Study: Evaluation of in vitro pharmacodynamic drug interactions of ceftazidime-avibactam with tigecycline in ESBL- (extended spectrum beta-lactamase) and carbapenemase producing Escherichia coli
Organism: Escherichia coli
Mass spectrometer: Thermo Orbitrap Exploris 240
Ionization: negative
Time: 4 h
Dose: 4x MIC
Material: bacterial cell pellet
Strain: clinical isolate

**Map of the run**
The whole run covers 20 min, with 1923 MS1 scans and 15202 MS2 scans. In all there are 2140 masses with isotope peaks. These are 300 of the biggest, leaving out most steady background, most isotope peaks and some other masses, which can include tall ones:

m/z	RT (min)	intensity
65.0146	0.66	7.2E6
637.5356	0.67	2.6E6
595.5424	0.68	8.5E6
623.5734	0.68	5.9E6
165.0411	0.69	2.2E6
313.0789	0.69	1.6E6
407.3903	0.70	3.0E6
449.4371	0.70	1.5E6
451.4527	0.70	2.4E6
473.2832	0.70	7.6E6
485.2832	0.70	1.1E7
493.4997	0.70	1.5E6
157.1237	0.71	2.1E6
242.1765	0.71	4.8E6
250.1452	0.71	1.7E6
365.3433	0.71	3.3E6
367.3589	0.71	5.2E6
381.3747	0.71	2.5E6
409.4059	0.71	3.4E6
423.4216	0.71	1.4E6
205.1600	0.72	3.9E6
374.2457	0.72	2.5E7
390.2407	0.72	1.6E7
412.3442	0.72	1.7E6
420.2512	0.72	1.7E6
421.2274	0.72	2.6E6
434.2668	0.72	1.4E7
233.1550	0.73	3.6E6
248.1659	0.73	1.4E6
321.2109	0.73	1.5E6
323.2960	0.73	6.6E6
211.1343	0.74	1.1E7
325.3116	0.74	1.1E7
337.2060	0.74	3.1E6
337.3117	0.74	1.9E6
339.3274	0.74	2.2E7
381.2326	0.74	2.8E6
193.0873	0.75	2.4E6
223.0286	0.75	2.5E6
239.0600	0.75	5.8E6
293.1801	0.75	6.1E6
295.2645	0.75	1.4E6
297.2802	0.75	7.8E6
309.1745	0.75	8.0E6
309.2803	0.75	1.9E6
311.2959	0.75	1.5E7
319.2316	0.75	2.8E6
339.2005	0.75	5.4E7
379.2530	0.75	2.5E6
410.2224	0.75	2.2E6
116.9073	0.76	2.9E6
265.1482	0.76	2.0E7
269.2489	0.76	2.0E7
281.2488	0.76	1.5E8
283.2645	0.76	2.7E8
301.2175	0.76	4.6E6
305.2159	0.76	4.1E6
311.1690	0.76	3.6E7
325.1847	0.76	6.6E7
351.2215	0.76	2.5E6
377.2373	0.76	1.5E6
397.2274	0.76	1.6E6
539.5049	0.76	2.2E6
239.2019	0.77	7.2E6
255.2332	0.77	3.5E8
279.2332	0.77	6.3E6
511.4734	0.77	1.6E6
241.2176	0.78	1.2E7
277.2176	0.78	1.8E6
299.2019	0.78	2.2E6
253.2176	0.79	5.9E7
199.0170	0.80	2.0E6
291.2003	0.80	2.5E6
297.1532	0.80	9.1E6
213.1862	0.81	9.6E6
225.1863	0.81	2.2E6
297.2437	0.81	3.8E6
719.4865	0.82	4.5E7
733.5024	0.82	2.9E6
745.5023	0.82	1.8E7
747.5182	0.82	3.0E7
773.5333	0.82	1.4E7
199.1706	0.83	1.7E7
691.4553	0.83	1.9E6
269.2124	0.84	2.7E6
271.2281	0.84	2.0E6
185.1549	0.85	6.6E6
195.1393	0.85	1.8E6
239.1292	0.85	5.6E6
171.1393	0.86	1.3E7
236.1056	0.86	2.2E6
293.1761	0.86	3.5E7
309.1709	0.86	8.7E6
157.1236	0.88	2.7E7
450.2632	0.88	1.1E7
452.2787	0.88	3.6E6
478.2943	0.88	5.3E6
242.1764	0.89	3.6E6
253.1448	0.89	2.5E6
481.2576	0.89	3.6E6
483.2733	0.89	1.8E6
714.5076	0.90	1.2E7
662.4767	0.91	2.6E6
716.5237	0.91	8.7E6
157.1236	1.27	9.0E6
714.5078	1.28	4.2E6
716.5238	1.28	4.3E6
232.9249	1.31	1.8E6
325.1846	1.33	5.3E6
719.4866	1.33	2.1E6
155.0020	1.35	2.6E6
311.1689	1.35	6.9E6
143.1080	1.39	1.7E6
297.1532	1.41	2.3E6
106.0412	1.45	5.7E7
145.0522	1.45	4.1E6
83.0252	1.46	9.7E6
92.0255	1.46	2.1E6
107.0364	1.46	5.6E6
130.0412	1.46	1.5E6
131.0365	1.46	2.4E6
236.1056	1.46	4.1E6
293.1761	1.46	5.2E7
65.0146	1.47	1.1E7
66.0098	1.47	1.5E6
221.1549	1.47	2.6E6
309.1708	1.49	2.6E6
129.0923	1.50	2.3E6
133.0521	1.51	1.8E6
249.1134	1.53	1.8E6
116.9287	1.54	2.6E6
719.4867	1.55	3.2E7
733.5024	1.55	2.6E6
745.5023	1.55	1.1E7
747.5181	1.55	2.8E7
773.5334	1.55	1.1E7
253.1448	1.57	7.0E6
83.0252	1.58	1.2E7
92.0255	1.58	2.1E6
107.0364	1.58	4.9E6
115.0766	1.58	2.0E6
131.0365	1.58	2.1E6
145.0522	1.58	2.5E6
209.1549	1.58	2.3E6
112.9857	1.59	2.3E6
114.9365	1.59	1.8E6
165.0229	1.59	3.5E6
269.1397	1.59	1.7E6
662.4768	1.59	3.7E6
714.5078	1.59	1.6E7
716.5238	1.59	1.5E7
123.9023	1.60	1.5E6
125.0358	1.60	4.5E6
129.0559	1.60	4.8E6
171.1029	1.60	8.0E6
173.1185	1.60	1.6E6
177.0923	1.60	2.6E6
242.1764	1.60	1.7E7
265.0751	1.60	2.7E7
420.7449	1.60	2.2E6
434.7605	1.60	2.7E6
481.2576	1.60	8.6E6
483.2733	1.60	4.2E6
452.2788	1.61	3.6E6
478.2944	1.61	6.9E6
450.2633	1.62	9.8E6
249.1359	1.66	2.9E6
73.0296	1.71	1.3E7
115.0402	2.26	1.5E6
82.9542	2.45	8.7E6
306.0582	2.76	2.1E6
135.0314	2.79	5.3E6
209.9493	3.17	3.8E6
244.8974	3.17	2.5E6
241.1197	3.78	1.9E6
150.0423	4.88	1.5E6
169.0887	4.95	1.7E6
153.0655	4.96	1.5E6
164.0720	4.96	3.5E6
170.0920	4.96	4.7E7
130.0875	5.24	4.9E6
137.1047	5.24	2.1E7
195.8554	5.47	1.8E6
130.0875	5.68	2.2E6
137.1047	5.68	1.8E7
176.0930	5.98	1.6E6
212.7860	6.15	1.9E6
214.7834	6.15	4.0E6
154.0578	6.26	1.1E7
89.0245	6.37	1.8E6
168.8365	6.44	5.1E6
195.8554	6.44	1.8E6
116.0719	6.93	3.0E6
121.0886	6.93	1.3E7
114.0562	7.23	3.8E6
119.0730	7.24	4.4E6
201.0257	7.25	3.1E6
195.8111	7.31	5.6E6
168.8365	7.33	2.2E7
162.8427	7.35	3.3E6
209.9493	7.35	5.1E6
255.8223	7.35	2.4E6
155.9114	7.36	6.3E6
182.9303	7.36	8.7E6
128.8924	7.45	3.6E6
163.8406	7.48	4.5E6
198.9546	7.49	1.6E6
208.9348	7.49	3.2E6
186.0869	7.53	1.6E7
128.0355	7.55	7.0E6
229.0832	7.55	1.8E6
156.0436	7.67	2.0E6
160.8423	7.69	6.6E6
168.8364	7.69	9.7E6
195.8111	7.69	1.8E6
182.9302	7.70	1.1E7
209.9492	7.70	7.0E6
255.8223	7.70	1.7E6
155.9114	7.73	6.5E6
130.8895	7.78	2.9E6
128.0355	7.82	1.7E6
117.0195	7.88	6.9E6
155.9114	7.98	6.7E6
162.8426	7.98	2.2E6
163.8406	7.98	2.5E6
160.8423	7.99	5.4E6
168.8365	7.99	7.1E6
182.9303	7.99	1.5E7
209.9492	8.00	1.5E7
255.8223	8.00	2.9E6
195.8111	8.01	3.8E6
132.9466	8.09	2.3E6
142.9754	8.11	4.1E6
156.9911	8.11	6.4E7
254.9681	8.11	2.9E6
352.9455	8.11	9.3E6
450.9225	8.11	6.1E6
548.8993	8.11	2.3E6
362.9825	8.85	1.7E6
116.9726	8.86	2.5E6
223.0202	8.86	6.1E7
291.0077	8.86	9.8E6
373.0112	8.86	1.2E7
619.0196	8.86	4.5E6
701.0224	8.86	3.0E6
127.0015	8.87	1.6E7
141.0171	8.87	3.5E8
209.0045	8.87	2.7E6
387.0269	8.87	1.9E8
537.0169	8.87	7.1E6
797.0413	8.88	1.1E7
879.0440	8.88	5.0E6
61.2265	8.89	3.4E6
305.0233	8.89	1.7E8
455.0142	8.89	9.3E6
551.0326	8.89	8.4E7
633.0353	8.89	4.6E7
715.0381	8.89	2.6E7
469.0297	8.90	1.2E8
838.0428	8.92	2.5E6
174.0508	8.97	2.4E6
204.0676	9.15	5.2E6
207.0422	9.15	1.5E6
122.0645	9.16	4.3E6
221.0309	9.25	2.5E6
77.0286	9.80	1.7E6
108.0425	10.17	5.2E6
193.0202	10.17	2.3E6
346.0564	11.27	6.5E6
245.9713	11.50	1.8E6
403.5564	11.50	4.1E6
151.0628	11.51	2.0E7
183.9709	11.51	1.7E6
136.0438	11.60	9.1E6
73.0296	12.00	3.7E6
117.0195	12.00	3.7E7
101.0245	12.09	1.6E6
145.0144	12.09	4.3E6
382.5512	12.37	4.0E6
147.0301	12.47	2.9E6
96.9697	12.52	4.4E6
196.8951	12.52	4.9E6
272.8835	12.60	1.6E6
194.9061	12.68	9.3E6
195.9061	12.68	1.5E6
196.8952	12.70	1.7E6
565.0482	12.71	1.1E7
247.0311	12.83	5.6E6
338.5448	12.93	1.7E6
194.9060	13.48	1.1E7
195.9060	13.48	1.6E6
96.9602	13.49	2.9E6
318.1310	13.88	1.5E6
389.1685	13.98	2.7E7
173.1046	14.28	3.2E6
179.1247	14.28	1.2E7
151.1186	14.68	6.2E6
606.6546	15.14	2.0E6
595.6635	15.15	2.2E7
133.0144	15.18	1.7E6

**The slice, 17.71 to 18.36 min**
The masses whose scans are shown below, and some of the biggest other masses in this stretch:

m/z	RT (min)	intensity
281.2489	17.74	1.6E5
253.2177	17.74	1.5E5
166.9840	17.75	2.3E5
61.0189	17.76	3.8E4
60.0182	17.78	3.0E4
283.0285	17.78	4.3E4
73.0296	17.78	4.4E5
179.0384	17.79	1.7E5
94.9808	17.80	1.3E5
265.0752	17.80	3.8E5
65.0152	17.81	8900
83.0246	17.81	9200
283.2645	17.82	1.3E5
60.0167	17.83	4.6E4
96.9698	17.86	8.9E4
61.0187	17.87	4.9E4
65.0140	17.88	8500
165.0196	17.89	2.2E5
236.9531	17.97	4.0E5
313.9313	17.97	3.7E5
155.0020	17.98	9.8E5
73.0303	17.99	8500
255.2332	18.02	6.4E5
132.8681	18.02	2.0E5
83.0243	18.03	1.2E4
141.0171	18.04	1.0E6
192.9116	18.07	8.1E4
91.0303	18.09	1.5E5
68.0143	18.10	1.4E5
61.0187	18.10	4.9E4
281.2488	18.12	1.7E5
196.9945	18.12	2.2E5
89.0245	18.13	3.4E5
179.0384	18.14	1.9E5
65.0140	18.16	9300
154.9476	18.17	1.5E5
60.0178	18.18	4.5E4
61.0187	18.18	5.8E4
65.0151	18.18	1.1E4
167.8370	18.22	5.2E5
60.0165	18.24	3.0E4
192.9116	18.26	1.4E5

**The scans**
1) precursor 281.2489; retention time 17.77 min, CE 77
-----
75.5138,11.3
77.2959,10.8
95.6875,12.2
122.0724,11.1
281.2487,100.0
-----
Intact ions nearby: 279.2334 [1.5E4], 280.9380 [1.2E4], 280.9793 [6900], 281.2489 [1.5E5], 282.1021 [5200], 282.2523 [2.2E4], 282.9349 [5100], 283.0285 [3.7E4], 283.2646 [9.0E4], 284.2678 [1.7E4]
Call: The ion is C18H33O2-. A better scan would help confirm this.

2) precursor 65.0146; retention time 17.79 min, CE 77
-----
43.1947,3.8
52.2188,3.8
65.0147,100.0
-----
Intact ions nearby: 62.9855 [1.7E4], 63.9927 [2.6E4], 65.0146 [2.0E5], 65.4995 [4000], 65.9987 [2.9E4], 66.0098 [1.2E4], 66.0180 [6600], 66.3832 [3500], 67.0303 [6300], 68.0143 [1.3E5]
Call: The ion is C3HN2-. A better scan would help confirm this.

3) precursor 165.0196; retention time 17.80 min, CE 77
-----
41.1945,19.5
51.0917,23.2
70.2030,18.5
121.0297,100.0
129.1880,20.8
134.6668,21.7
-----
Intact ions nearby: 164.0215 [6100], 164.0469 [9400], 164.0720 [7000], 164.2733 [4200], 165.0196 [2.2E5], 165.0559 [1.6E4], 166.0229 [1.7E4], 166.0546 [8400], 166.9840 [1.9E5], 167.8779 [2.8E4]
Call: The ion is C8H5O4-. A better scan would help confirm this. Some main peaks are unassigned, so the spectrum may be mixed.

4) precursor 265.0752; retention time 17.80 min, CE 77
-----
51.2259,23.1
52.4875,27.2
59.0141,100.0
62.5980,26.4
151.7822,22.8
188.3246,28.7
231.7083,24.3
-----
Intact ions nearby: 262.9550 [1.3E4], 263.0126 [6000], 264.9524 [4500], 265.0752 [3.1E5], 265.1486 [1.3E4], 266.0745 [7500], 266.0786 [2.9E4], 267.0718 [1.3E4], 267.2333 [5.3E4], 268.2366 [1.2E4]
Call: The ion is C10H17O6S-. A better scan would help confirm this. Some main peaks are unassigned, so the spectrum may be mixed.

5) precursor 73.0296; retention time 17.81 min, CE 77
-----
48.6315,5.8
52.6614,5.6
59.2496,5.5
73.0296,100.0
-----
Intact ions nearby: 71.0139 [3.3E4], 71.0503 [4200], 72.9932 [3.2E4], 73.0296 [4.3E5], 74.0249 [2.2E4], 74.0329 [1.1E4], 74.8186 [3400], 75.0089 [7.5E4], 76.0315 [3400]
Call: Tentative composition C3H5O2-. A better scan would help confirm this.

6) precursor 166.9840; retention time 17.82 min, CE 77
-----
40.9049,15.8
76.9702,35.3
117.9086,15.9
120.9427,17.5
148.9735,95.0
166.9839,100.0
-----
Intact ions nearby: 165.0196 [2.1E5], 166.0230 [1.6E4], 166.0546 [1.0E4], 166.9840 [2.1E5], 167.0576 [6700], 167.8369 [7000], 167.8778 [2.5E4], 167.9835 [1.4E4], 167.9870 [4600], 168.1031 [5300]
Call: Reads as inorganic or metal-containing ion. Confidence 0.65.

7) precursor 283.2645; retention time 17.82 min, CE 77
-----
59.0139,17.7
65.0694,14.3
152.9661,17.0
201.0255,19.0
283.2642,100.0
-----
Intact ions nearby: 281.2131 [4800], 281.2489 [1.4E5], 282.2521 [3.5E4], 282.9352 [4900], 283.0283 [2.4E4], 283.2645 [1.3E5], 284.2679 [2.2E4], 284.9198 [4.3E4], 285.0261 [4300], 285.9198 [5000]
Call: Ion C18H35O2-, likely [M-H]- of C18H36O2; structure open.

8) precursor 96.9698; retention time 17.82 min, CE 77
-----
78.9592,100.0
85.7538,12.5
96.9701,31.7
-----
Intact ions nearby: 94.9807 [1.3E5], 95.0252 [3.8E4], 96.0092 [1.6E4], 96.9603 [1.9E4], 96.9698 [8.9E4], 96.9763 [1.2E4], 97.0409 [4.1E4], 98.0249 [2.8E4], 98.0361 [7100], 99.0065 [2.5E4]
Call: Tentative composition CH2ClO3-. A better scan would help confirm this. Confidence 0.85.
Candidates for CH3ClO3 [M-H]-, with the chance of each:
- chloromethanetriol, OC(O)(O)Cl, p=0.18
- something else, p=0.82
Peak assignments:
- 78.9592: CClO2-
- 96.9701: CH2ClO3- precursor

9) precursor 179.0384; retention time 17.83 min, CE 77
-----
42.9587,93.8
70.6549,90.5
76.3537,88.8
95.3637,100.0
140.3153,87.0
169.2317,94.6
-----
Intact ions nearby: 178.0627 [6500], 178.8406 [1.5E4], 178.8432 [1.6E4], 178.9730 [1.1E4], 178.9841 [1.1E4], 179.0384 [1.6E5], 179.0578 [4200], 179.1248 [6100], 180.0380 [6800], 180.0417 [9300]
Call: Tentative composition C6H11O4S-. A better scan would help confirm this. Some main peaks are unassigned, so the spectrum may be mixed.

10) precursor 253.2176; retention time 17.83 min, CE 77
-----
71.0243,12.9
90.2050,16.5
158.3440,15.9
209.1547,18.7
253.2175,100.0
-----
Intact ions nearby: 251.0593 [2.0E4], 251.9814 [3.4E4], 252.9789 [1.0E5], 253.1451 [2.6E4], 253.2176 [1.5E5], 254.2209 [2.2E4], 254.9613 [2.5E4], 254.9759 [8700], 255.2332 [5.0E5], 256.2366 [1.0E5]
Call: The ion is C16H29O2-. A better scan would help confirm this.

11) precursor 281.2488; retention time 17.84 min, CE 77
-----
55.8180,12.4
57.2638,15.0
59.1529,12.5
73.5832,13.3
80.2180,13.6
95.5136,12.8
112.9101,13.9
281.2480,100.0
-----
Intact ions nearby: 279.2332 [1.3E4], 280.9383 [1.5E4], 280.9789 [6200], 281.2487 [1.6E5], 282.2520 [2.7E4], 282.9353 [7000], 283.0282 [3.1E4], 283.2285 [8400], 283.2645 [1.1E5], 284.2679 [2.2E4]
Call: The ion is C18H33O2-. A better scan would help confirm this.

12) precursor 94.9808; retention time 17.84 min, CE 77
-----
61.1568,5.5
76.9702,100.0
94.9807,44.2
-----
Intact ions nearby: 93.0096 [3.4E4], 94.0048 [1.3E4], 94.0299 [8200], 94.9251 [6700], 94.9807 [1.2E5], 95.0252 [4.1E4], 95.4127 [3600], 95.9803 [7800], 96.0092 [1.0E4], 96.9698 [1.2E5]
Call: Ion CH3O3S-, likely [M-H]- of CH4O3S; structure open. A better scan would help confirm this. Confidence 0.78.
Candidates for CH4O3S [M-H]-, with the chance of each:
- Methanesulfonic acid, CS(=O)(=O)O, p=0.29
- C=S(=O)(O)O, p=0.04
- hydroxymethanesulfinic acid, O=S(O)CO, p=0.03
- something else, p=0.64
Peak assignments:
- 76.9702: CHO2S-
- 94.9807: CH3O3S- precursor

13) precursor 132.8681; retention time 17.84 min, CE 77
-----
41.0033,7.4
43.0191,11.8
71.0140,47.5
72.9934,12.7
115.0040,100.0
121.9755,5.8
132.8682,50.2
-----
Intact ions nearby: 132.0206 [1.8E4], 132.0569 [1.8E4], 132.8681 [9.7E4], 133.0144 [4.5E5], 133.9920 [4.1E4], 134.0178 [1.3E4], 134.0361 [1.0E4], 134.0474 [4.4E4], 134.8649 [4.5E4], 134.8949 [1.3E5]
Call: No confident match or formula. The spectrum may be mixed.

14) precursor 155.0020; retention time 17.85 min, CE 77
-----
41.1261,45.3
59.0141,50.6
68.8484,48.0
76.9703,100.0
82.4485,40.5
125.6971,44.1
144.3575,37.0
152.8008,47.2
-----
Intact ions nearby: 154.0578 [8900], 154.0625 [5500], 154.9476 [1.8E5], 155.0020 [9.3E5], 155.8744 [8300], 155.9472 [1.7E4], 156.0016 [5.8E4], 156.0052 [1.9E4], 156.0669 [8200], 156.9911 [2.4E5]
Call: Tentative composition C3H7O5S-.

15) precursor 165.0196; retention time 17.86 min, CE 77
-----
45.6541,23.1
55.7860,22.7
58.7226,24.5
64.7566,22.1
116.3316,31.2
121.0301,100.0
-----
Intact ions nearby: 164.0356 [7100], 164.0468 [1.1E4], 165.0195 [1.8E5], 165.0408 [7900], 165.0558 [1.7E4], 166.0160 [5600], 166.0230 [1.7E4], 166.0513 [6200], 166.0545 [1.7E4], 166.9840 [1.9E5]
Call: The ion is C8H5O4-. A better scan would help confirm this. Some main peaks are unassigned, so the spectrum may be mixed.

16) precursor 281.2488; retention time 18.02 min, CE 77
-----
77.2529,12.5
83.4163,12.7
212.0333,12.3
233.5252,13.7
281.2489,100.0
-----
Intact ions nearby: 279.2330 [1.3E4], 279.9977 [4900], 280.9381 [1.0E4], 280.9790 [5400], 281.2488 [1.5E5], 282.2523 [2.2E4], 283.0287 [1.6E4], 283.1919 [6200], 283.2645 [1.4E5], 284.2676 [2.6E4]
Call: The ion is C18H33O2-. A better scan would help confirm this.

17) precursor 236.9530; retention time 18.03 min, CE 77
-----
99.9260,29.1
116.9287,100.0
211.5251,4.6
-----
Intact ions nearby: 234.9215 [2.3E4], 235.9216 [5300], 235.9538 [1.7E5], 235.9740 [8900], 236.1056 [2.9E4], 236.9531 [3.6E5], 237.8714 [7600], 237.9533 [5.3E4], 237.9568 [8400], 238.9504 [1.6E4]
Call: Reads as inorganic or metal-containing ion. A better scan would help confirm this. Confidence 0.78.

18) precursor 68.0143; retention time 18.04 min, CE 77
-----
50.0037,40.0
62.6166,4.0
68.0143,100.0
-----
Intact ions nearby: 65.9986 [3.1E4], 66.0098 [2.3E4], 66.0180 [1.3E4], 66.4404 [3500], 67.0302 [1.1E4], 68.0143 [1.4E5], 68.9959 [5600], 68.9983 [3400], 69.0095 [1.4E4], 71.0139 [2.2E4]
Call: Ion C3H2NO-, likely [M-H]- of C3H3NO; structure open. A better scan would help confirm this. Confidence 0.85.
Peak assignments:
- 50.0037: C3N-
- 68.0143: C3H2NO- precursor

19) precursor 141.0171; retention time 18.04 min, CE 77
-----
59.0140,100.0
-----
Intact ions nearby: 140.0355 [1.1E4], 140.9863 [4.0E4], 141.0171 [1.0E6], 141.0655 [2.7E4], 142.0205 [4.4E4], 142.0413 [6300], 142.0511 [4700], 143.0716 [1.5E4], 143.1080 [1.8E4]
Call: Tentative composition C4H6NaO4-. This ion alone may not settle the call. Confidence 0.83.
Peak assignments:
- 59.0140: C2H3O2-

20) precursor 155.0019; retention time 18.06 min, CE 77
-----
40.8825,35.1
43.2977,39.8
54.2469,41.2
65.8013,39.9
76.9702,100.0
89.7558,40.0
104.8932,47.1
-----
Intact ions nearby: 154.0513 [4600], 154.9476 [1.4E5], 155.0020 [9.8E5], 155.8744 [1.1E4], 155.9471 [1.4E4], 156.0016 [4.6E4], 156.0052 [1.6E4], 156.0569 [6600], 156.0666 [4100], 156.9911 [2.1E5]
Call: Tentative composition C3H7O5S-. A better scan would help confirm this.

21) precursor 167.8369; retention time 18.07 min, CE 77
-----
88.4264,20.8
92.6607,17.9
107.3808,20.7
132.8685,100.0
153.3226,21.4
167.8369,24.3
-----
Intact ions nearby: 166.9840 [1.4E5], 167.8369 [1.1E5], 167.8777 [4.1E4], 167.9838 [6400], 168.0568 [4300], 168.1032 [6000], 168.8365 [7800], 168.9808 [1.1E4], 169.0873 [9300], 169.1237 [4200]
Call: Reads as inorganic or metal-containing ion. A better scan would help confirm this. Confidence 0.78.

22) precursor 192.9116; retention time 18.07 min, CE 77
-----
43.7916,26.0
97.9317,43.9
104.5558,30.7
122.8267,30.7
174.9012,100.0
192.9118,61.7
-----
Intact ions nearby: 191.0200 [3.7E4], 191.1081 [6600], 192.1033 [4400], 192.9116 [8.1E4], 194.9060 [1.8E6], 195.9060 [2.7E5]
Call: Reads as inorganic or metal-containing ion. A better scan would help confirm this. Confidence 0.78.

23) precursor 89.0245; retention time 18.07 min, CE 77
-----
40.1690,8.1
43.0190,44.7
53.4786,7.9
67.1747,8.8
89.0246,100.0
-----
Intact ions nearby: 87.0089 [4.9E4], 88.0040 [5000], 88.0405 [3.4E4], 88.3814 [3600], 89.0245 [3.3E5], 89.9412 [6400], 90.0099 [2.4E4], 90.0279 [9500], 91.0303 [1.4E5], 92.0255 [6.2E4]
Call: The ion is C3H5O3-. A better scan would help confirm this. Confidence 0.98.
Peak assignments:
- 43.0190: C2H3O-
- 89.0246: C3H5O3- precursor

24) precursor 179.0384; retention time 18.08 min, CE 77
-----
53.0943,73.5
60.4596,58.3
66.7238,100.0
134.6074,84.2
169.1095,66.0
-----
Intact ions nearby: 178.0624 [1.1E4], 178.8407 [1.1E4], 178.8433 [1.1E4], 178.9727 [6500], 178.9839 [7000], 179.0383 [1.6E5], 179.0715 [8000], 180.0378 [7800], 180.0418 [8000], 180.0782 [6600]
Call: Tentative composition C6H11O4S-. A better scan would help confirm this. Some main peaks are unassigned, so the spectrum may be mixed.

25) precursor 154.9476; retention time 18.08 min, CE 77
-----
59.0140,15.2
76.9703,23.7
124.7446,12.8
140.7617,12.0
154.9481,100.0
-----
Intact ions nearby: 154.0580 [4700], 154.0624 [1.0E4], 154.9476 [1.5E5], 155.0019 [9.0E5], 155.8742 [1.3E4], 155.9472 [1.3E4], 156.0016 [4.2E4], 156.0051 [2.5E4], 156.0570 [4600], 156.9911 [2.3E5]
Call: Tentative composition C2H3O4S2-. A better scan would help confirm this. Confidence 0.82. The spectrum may be mixed.
Peak assignments:
- 59.0140: C2H3O2-
- 76.9703: CHO2S-
- 154.9481: C2H3O4S2- precursor

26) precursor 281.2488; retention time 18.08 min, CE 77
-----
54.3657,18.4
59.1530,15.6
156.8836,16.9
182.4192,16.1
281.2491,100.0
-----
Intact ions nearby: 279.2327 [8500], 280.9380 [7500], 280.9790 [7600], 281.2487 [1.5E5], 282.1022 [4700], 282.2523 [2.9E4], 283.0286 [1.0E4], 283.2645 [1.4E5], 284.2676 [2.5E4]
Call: The ion is C18H33O2-. A better scan would help confirm this.

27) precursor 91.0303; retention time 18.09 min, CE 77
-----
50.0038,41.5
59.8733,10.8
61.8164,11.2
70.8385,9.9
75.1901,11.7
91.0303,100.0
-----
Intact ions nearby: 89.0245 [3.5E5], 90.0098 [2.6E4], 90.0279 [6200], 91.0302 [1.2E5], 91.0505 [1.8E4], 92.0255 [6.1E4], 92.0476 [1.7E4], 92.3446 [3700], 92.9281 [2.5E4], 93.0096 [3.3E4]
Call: The ion is C5H3N2-. A better scan would help confirm this.

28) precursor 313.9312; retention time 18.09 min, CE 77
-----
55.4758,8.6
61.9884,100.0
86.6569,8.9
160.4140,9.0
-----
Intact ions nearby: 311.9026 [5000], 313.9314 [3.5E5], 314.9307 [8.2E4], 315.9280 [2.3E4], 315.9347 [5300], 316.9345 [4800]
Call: Reads as inorganic or metal-containing ion. A better scan would help confirm this. Confidence 0.78.

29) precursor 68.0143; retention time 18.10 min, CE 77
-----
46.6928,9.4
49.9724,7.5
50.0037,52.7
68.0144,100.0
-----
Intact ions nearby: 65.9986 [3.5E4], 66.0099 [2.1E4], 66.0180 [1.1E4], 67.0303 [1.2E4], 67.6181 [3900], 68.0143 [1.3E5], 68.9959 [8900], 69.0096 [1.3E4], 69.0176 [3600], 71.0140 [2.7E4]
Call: Ion C3H2NO-, likely [M-H]- of C3H3NO; structure open. A better scan would help confirm this. Confidence 0.84.
Peak assignments:
- 50.0037: C3N-
- 68.0144: C3H2NO- precursor

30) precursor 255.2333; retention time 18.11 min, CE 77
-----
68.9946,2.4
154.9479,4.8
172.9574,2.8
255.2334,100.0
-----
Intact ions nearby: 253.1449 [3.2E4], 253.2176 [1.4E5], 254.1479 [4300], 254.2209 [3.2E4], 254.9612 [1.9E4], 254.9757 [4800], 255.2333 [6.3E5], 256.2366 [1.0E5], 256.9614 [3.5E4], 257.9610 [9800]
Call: The ion is C16H31O2-.

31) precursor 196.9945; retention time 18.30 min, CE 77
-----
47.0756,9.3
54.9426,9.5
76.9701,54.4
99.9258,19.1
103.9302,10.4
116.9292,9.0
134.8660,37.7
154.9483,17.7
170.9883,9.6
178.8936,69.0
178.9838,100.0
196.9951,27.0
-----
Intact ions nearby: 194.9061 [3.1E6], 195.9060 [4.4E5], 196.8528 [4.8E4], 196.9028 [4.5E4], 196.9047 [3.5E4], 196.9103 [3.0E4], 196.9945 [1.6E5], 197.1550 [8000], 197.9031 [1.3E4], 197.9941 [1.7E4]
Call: Reads as inorganic or metal-containing ion. Confidence 0.80. The spectrum may be mixed.

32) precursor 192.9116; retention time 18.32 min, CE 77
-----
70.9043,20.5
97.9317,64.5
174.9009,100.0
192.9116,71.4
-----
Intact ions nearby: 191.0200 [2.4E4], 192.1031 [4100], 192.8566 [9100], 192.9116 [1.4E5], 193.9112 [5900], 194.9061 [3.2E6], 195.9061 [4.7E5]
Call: Reads as inorganic or metal-containing ion. A better scan would help confirm this. Confidence 0.78.

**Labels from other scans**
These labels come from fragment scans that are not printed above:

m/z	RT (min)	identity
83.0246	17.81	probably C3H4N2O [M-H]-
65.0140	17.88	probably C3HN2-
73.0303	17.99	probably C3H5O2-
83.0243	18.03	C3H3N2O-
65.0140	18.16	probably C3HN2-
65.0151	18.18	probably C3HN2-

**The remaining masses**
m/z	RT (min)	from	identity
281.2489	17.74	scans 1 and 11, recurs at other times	probably C18H33O2- (perhaps background, or a peak's tail)
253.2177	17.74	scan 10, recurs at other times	probably C16H29O2- (perhaps background, or a peak's tail)
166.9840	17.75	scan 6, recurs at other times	probably an inorganic or metal-containing ion (perhaps background, or a peak's tail)
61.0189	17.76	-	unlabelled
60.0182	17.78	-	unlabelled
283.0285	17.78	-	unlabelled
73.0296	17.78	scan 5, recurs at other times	tentatively C3H5O2- (perhaps background, or a peak's tail)
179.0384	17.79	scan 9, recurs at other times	tentatively C6H11O4S- (the spectrum may be mixed) (perhaps background, or a peak's tail)
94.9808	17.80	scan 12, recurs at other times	probably CH4O3S [M-H]- (perhaps background, or a peak's tail)
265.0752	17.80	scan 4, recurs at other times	probably C10H17O6S- (the spectrum may be mixed) (perhaps background, or a peak's tail)
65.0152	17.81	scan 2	probably C3HN2-
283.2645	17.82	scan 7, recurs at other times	probably C18H36O2 [M-H]- (perhaps background, or a peak's tail)
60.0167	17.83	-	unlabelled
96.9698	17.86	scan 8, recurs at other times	tentatively CH2ClO3- (perhaps background, or a peak's tail)
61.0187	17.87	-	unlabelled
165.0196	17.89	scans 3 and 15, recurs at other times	probably C8H5O4- (the spectrum may be mixed) (perhaps background, or a peak's tail)
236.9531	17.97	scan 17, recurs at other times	probably an inorganic or metal-containing ion (perhaps background, or a peak's tail)
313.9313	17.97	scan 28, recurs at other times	probably an inorganic or metal-containing ion (perhaps background, or a peak's tail)
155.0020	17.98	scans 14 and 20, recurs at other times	tentatively C3H7O5S- (perhaps background, or a peak's tail)
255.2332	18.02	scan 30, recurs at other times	probably C16H31O2- (perhaps background, or a peak's tail)
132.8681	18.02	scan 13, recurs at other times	unlabelled (perhaps background, or a peak's tail)
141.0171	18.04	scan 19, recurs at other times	tentatively C4H6NaO4- (perhaps background, or a peak's tail)
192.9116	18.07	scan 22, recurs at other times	probably an inorganic or metal-containing ion (perhaps background, or a peak's tail)
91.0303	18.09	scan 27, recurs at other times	probably C5H3N2- (perhaps background, or a peak's tail)
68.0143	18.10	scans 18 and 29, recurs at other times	probably C3H3NO [M-H]- (perhaps background, or a peak's tail)
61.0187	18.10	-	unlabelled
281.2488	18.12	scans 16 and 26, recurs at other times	probably C18H33O2- (perhaps background, or a peak's tail)
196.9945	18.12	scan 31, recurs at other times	probably an inorganic or metal-containing ion (perhaps background, or a peak's tail)
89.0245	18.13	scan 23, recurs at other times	probably C3H5O3- (perhaps background, or a peak's tail)
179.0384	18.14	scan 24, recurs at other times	tentatively C6H11O4S- (the spectrum may be mixed) (perhaps background, or a peak's tail)
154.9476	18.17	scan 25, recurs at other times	tentatively C2H3O4S2- (the spectrum may be mixed) (perhaps background, or a peak's tail)
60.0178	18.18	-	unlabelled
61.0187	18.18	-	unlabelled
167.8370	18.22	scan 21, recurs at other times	probably an inorganic or metal-containing ion (perhaps background, or a peak's tail)
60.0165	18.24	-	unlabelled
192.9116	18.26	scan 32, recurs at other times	probably an inorganic or metal-containing ion (perhaps background, or a peak's tail)